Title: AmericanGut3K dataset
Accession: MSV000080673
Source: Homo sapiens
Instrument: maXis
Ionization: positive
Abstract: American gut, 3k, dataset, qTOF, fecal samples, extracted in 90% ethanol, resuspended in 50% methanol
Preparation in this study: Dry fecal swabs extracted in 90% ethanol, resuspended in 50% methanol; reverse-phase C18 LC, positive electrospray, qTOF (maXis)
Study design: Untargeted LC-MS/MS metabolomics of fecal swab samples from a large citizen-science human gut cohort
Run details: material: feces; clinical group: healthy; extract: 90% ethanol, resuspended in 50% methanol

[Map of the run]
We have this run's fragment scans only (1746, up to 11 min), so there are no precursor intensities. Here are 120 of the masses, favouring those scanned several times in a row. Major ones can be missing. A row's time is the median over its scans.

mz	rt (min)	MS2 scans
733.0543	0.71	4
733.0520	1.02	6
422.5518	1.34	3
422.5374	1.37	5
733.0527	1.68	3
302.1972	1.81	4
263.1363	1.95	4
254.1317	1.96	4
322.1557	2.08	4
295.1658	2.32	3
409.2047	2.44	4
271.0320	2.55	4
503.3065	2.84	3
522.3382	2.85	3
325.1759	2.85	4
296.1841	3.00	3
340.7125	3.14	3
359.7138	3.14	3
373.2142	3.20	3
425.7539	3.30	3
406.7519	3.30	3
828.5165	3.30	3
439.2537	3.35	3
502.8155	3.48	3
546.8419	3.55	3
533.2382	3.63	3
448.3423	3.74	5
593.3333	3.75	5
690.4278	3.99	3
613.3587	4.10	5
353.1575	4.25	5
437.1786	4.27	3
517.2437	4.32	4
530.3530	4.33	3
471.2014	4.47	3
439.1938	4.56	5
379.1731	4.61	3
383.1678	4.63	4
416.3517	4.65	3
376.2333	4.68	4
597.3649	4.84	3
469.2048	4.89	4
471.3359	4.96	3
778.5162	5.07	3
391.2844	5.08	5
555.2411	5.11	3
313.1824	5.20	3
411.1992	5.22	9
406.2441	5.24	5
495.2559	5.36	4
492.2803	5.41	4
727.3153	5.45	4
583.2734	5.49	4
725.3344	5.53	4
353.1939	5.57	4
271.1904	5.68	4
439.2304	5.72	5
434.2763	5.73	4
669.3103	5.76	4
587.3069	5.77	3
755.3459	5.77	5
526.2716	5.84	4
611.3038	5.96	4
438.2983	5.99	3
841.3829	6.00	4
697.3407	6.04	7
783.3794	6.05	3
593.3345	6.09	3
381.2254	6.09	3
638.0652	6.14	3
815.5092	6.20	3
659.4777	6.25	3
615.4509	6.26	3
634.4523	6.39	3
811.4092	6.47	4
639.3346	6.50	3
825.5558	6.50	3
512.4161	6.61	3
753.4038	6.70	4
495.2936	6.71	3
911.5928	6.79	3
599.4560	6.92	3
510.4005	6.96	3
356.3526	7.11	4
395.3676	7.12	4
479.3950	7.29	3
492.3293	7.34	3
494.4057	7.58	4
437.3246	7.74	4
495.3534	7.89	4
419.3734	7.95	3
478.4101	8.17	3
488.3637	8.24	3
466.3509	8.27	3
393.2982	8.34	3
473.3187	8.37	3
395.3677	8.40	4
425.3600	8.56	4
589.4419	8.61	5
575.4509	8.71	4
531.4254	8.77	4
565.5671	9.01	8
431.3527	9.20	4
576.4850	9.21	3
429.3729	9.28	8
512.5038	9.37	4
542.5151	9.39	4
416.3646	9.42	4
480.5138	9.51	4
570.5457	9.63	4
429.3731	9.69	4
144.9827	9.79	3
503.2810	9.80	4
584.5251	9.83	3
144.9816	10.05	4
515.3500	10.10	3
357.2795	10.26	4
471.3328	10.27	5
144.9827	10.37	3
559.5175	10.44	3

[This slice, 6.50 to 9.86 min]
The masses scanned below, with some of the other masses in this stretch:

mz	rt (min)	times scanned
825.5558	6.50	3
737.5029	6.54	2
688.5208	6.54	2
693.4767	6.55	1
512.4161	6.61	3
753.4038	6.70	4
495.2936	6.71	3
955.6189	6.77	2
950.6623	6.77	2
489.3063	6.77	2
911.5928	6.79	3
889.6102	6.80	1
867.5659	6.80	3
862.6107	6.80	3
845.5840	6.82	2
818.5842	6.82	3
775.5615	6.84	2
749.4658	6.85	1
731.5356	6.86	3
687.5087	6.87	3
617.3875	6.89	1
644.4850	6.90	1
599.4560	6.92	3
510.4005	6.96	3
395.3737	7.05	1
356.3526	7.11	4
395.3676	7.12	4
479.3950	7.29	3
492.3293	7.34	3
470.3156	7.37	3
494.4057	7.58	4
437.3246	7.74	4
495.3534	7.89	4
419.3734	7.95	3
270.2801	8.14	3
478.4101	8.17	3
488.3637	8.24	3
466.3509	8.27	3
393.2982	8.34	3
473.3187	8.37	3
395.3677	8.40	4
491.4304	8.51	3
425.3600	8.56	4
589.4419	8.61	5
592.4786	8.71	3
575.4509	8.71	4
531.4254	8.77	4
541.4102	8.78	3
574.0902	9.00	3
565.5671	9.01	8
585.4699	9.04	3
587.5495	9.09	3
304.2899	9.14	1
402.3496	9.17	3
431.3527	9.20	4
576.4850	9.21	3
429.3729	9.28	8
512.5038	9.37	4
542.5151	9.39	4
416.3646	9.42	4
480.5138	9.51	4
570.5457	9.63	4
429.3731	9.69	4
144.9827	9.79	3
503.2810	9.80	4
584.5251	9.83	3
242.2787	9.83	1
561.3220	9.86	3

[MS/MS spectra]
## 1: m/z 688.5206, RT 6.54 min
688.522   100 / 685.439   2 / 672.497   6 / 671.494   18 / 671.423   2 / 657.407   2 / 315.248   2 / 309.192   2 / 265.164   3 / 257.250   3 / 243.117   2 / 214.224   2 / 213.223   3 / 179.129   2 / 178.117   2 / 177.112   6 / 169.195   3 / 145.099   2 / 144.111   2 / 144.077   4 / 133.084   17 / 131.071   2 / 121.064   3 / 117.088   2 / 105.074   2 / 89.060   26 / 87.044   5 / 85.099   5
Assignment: C34H74NO12+; most likely C34H70O12 as [M+NH4]+. No structure assigned. Likely class: Organooxygen compounds.
Ranked candidates for C34H70O12 [M+NH4]+:
  CCCCCCCCCCCCOCCOCCOCCOCCOCCOCCOCCOCCOCCOCCOCCO 48%
  none of these 52%
Annotated peaks:
  m/z 87.044 C4H7O2+
  m/z 89.060 C4H9O2+
  m/z 121.064 C8H9O+
  m/z 131.071 C6H11O3+
  m/z 169.195 C12H25+
  m/z 177.112 C8H17O4+
  m/z 243.117 C19H15+
  m/z 265.164 C12H25O6+
  m/z 671.494 C34H71O12+
  m/z 688.522 precursor

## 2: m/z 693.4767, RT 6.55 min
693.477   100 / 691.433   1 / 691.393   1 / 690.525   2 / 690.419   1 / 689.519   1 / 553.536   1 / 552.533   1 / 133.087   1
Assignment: Appears at about the same time as scan 1, and together they fit one molecule, C34H70O12, as [M+NH4]+ there and [M+Na]+ here. From this scan alone: Ion formula probably C36H69O12+. This scan alone may not settle the call.

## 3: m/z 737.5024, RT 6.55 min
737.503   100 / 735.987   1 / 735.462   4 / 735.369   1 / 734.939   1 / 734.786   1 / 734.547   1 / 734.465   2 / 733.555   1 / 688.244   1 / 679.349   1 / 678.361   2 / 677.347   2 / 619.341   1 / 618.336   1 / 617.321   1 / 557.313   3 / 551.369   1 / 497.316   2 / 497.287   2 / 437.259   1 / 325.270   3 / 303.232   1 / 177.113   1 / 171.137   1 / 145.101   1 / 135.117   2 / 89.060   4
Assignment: Ion formula probably C36H74NaO13+. Another ion of the same compound would help confirm this.

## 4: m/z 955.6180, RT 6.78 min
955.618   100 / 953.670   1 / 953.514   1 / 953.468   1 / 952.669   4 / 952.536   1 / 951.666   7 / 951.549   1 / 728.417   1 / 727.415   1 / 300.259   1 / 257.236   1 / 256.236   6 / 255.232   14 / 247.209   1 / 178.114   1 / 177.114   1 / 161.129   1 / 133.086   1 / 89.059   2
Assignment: Composition C46H92NaO18+; not identified further. Another ion of the same compound would help confirm this.

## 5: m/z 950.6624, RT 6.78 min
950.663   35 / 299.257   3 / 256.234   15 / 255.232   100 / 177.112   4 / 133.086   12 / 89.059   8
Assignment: [M+NH4]+ of C46H92O18; probably CCCCCCCCCCCCCC(=O)OCCOCCOCCOCCOCCOCCOCCOCCOCCOCCOCCOCCOCCOCCOCCOCCO or a near isomer. Likely class: Fatty Acyls.
Annotated peaks:
  m/z 89.059 C4H9O2+
  m/z 255.232 C16H31O2+
  m/z 950.663 precursor

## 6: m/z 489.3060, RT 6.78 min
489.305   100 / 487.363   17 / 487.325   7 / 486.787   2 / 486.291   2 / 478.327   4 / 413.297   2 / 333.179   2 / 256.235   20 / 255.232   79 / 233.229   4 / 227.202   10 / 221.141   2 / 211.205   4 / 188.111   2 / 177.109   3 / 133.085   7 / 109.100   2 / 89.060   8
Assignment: Ion formula probably C25H45O9+. This spectrum alone may not be enough to confirm it.
Annotated peaks:
  m/z 89.060 C4H9O2+
  m/z 211.205 C14H27O+
  m/z 255.232 C16H31O2+
  m/z 489.305 precursor

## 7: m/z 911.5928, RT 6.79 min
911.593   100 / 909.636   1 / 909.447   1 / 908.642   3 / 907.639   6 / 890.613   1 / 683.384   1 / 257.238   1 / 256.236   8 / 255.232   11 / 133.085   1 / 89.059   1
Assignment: [M+Na]+ of C44H88O17; probably CCCCCCCCCCCCCC(=O)OCCOCCOCCOCCOCCOCCOCCOCCOCCOCCOCCOCCOCCOCCOCCO or a near isomer.

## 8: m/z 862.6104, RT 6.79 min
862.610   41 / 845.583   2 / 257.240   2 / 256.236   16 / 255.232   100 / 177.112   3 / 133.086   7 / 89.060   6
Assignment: [M+NH4]+ of C42H84O16; probably CCCCCCCCCCCCCC(=O)OCCOCCOCCOCCOCCOCCOCCOCCOCCOCCOCCOCCOCCOCCO or a near isomer. Likely class: Fatty Acyls.
Annotated peaks:
  m/z 89.060 C4H9O2+
  m/z 255.232 C16H31O2+
  m/z 862.610 precursor

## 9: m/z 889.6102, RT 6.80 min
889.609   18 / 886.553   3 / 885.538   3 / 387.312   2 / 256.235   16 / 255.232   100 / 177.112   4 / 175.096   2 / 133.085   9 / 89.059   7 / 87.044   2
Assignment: Appears at about the same time as scan 7, and together they fit one molecule, C44H88O17, as [M+Na]+ there and [M+H]+ here. [M+H]+ of C44H88O17; a weak lead is CCCCCCCCCCCCCC(=O)OCCOCCOCCOCCOCCOCCOCCOCCOCCOCCOCCOCCOCCOCCOCCO or something close to it.
Annotated peaks:
  m/z 89.059 C4H9O2+
  m/z 255.232 C16H31O2+
  m/z 889.609 precursor

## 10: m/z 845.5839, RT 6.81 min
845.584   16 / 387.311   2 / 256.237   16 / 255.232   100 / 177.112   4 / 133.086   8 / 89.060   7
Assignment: Comes out with scan 8, and together they fit one molecule, C42H84O16, as [M+NH4]+ there and [M+H]+ here. [M+H]+ of C42H84O16; a weak lead is CCCCCCCCCCCCCC(=O)OCCOCCOCCOCCOCCOCCOCCOCCOCCOCCOCCOCCOCCOCCO or something close to it.
Annotated peaks:
  m/z 89.060 C4H9O2+
  m/z 177.112 C8H17O4+
  m/z 255.232 C16H31O2+
  m/z 845.584 precursor

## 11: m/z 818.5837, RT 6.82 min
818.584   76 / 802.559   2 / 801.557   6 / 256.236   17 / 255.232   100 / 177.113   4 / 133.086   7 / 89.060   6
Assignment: [M+NH4]+ of C40H80O15; probably CCCCCCCCCCCCCC(=O)OCCOCCOCCOCCOCCOCCOCCOCCOCCOCCOCCOCCOCCO or a near isomer. Likely class: Fatty Acyls.
Annotated peaks:
  m/z 89.060 C4H9O2+
  m/z 255.232 C16H31O2+
  m/z 801.557 C40H81O15+
  m/z 818.584 precursor

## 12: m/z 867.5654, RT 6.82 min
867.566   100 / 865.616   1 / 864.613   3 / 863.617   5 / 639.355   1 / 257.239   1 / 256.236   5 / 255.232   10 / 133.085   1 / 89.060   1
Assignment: Comes out with scan 8, and the two masses fit one molecule, C42H84O16, as [M+NH4]+ there and [M+Na]+ here. The ion is then C42H84NaO16+.

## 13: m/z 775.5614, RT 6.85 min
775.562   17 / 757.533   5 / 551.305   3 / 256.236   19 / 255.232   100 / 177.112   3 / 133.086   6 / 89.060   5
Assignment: Ion formula probably C39H81O14+. The selected precursor is its M+2 isotope peak.

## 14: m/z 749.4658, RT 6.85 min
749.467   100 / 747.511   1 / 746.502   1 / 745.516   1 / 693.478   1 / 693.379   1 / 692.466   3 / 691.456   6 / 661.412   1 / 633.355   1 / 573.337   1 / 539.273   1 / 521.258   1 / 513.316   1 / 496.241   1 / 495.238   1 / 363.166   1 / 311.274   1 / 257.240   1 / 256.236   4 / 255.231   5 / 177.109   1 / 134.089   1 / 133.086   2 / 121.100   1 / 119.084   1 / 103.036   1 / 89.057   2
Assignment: Ion formula probably C36H70NaO14+. Another ion of the same compound would help confirm this.
Annotated peaks:
  m/z 119.084 C9H11+
  m/z 121.100 C9H13+
  m/z 255.231 C16H31O2+
  m/z 311.274 C23H35+
  m/z 363.166 C16H27O9+
  m/z 495.238 C20H40NaO12+
  m/z 521.258 C22H42NaO12+
  m/z 691.456 C34H68NaO12+
  m/z 749.467 precursor

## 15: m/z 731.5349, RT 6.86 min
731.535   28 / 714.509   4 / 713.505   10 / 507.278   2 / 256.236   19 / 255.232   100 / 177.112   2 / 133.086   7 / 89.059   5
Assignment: Ion formula probably C37H77O13+. The selected precursor is its M+2 isotope peak.

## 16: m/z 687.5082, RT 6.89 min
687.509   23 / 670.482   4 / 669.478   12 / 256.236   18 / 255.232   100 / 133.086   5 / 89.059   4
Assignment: Ion formula probably C35H73O12+. The selected precursor is its M+2 isotope peak.

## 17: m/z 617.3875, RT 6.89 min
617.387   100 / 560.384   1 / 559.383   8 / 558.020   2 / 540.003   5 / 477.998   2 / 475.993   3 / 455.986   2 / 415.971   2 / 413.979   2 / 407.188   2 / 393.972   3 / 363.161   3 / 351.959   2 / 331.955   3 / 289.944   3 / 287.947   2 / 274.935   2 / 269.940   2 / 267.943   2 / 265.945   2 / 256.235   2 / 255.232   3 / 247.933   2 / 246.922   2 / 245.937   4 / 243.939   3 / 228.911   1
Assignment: Ion formula probably C30H58NaO11+. This scan alone may not settle the call.

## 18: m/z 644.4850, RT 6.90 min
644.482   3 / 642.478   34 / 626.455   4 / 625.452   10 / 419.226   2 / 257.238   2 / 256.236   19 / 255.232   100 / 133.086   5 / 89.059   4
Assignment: Ion formula probably C34H71KNO7+. Another ion of the same compound would help confirm this.
Annotated peaks:
  m/z 255.232 C16H31O2+

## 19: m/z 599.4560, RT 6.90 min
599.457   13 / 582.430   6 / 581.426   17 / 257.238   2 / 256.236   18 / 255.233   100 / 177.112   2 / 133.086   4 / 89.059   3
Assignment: Ion formula probably C31H65O10+. The selected precursor is its M+2 isotope peak.

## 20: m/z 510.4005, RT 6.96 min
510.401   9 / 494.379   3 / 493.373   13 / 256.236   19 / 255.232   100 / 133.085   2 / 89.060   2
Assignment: [M+NH4]+ of C26H52O8; a weak lead is CCCCCCCCCCCCCC(=O)OCCOCCOCCOCCOCCOCCO or something close to it.
Annotated peaks:
  m/z 255.232 C16H31O2+
  m/z 493.373 C26H53O8+
  m/z 510.401 precursor

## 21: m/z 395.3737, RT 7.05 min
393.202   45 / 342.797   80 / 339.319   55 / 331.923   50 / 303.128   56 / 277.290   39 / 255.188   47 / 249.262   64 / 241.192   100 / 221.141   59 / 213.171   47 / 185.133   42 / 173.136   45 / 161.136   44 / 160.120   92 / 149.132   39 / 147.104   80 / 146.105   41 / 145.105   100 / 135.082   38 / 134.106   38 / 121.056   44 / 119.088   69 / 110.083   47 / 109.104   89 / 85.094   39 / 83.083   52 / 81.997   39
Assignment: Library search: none. No formula scored well. Low-mass fragments fit 149.132 C11H17+.

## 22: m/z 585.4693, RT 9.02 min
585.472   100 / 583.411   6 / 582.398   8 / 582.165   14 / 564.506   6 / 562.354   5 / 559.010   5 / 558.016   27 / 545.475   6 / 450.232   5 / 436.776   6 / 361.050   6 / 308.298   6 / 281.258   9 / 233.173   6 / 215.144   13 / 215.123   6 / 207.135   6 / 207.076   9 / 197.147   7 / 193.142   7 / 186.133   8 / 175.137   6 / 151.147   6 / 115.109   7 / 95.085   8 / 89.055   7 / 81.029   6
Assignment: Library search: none. No formula scored well. Low-mass fragments fit 151.147 C11H19+, 95.085 C7H11+.

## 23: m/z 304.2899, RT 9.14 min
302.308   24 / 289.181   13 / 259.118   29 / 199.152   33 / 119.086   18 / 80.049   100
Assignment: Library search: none. No formula scored well. Low-mass fragments fit 80.049 C5H6N+.

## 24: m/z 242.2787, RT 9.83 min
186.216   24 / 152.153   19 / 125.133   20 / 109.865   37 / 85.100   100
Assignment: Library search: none. No formula scored well. Mass differences fit C4H8 to 186.216.

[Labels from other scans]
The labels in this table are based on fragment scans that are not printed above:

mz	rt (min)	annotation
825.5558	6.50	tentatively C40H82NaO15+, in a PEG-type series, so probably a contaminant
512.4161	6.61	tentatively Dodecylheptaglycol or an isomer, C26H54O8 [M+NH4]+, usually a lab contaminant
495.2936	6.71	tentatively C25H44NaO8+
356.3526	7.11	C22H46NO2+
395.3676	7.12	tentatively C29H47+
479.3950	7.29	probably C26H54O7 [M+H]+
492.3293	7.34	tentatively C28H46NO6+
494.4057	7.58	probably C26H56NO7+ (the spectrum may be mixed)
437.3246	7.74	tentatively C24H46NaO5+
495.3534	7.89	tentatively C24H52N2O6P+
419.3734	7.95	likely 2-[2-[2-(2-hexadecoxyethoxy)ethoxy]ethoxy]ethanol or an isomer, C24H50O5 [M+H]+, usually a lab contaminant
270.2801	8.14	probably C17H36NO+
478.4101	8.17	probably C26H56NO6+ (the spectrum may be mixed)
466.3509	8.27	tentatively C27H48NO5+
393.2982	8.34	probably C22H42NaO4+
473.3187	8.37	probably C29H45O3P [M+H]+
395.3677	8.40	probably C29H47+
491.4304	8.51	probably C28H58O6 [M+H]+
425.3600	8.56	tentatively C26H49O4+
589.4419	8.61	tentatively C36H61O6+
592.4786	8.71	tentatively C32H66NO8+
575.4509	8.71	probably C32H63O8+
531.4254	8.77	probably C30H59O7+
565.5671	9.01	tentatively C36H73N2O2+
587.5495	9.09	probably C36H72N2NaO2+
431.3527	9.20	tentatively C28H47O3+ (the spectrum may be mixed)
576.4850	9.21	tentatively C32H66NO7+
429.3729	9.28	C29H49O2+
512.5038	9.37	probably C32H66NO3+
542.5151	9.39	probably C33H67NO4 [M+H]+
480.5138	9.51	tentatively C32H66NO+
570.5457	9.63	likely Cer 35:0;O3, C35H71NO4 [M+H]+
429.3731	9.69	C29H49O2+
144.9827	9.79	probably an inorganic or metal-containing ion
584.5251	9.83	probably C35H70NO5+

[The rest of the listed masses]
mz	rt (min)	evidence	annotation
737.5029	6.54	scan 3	tentatively C36H74NaO13+, in a PEG-type series, so probably a contaminant
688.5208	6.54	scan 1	probably C34H70O12 [M+NH4]+, in a PEG-type series, so probably a contaminant
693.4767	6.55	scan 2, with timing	tentatively C36H69O12+, though it may just be [M+Na]+ of the molecule that gives 688.5208 (C34H70O12)
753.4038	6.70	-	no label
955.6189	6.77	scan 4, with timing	probably [M+Na]+ of the molecule that gives 950.6623 (C46H92O18), usually a lab contaminant
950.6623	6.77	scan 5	likely CCCCCCCCCCCCCC(=O)OCCOCCOCCOCCOCCOCCOCCOCCOCCOCCOCCOCCOCCOCCOCCOCCO or an isomer, C46H92O18 [M+NH4]+, usually a lab contaminant
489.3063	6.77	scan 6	tentatively C25H45O9+
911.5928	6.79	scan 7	likely CCCCCCCCCCCCCC(=O)OCCOCCOCCOCCOCCOCCOCCOCCOCCOCCOCCOCCOCCOCCOCCO or an isomer, C44H88O17 [M+Na]+, usually a lab contaminant
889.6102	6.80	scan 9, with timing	probably [M+H]+ of the molecule that gives 911.5928 (C44H88O17), usually a lab contaminant
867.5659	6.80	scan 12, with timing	probably [M+Na]+ of the molecule that gives 862.6107 (C42H84O16), usually a lab contaminant
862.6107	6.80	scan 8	likely CCCCCCCCCCCCCC(=O)OCCOCCOCCOCCOCCOCCOCCOCCOCCOCCOCCOCCOCCOCCO or an isomer, C42H84O16 [M+NH4]+, usually a lab contaminant
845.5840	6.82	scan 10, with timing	probably [M+H]+ of the molecule that gives 862.6107 (C42H84O16), usually a lab contaminant
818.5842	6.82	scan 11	likely CCCCCCCCCCCCCC(=O)OCCOCCOCCOCCOCCOCCOCCOCCOCCOCCOCCOCCOCCO or an isomer, C40H80O15 [M+NH4]+, usually a lab contaminant
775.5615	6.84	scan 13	perhaps an isotope peak of C39H81O14+
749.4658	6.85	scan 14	tentatively C36H70NaO14+
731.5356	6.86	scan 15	perhaps an isotope peak of C37H77O13+
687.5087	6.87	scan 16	perhaps an isotope peak of C35H73O12+
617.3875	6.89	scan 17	tentatively C30H58NaO11+
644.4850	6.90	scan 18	tentatively C34H71KNO7+
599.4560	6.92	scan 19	perhaps an isotope peak of C31H65O10+
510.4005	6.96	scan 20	tentatively CCCCCCCCCCCCCC(=O)OCCOCCOCCOCCOCCOCCO or an isomer, C26H52O8 [M+NH4]+, usually a lab contaminant
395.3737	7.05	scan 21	no label
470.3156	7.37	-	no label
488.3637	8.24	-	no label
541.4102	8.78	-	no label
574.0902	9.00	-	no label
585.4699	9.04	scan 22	no label
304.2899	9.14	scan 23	no label
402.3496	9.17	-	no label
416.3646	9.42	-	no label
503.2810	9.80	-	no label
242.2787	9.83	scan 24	no label
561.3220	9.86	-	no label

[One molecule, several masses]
- At 6.77 min, 2 masses probably come from one molecule, likely CCCCCCCCCCCCCC(=O)OCCOCCOCCOCCOCCOCCOCCOCCOCCOCCOCCOCCOCCOCCOCCOCCO or an isomer (C46H92O18), usually a lab contaminant: 950.6623 [M+NH4]+ and 955.6189 [M+Na]+.
- At 6.79 min, 2 masses probably come from one molecule, likely CCCCCCCCCCCCCC(=O)OCCOCCOCCOCCOCCOCCOCCOCCOCCOCCOCCOCCOCCOCCOCCO or an isomer (C44H88O17), usually a lab contaminant: 911.5928 [M+Na]+ and 889.6102 [M+H]+.
- At 6.80 min, 3 masses probably come from one molecule, likely CCCCCCCCCCCCCC(=O)OCCOCCOCCOCCOCCOCCOCCOCCOCCOCCOCCOCCOCCOCCO or an isomer (C42H84O16), usually a lab contaminant: 862.6107 [M+NH4]+, 845.5840 [M+H]+ and 867.5659 [M+Na]+.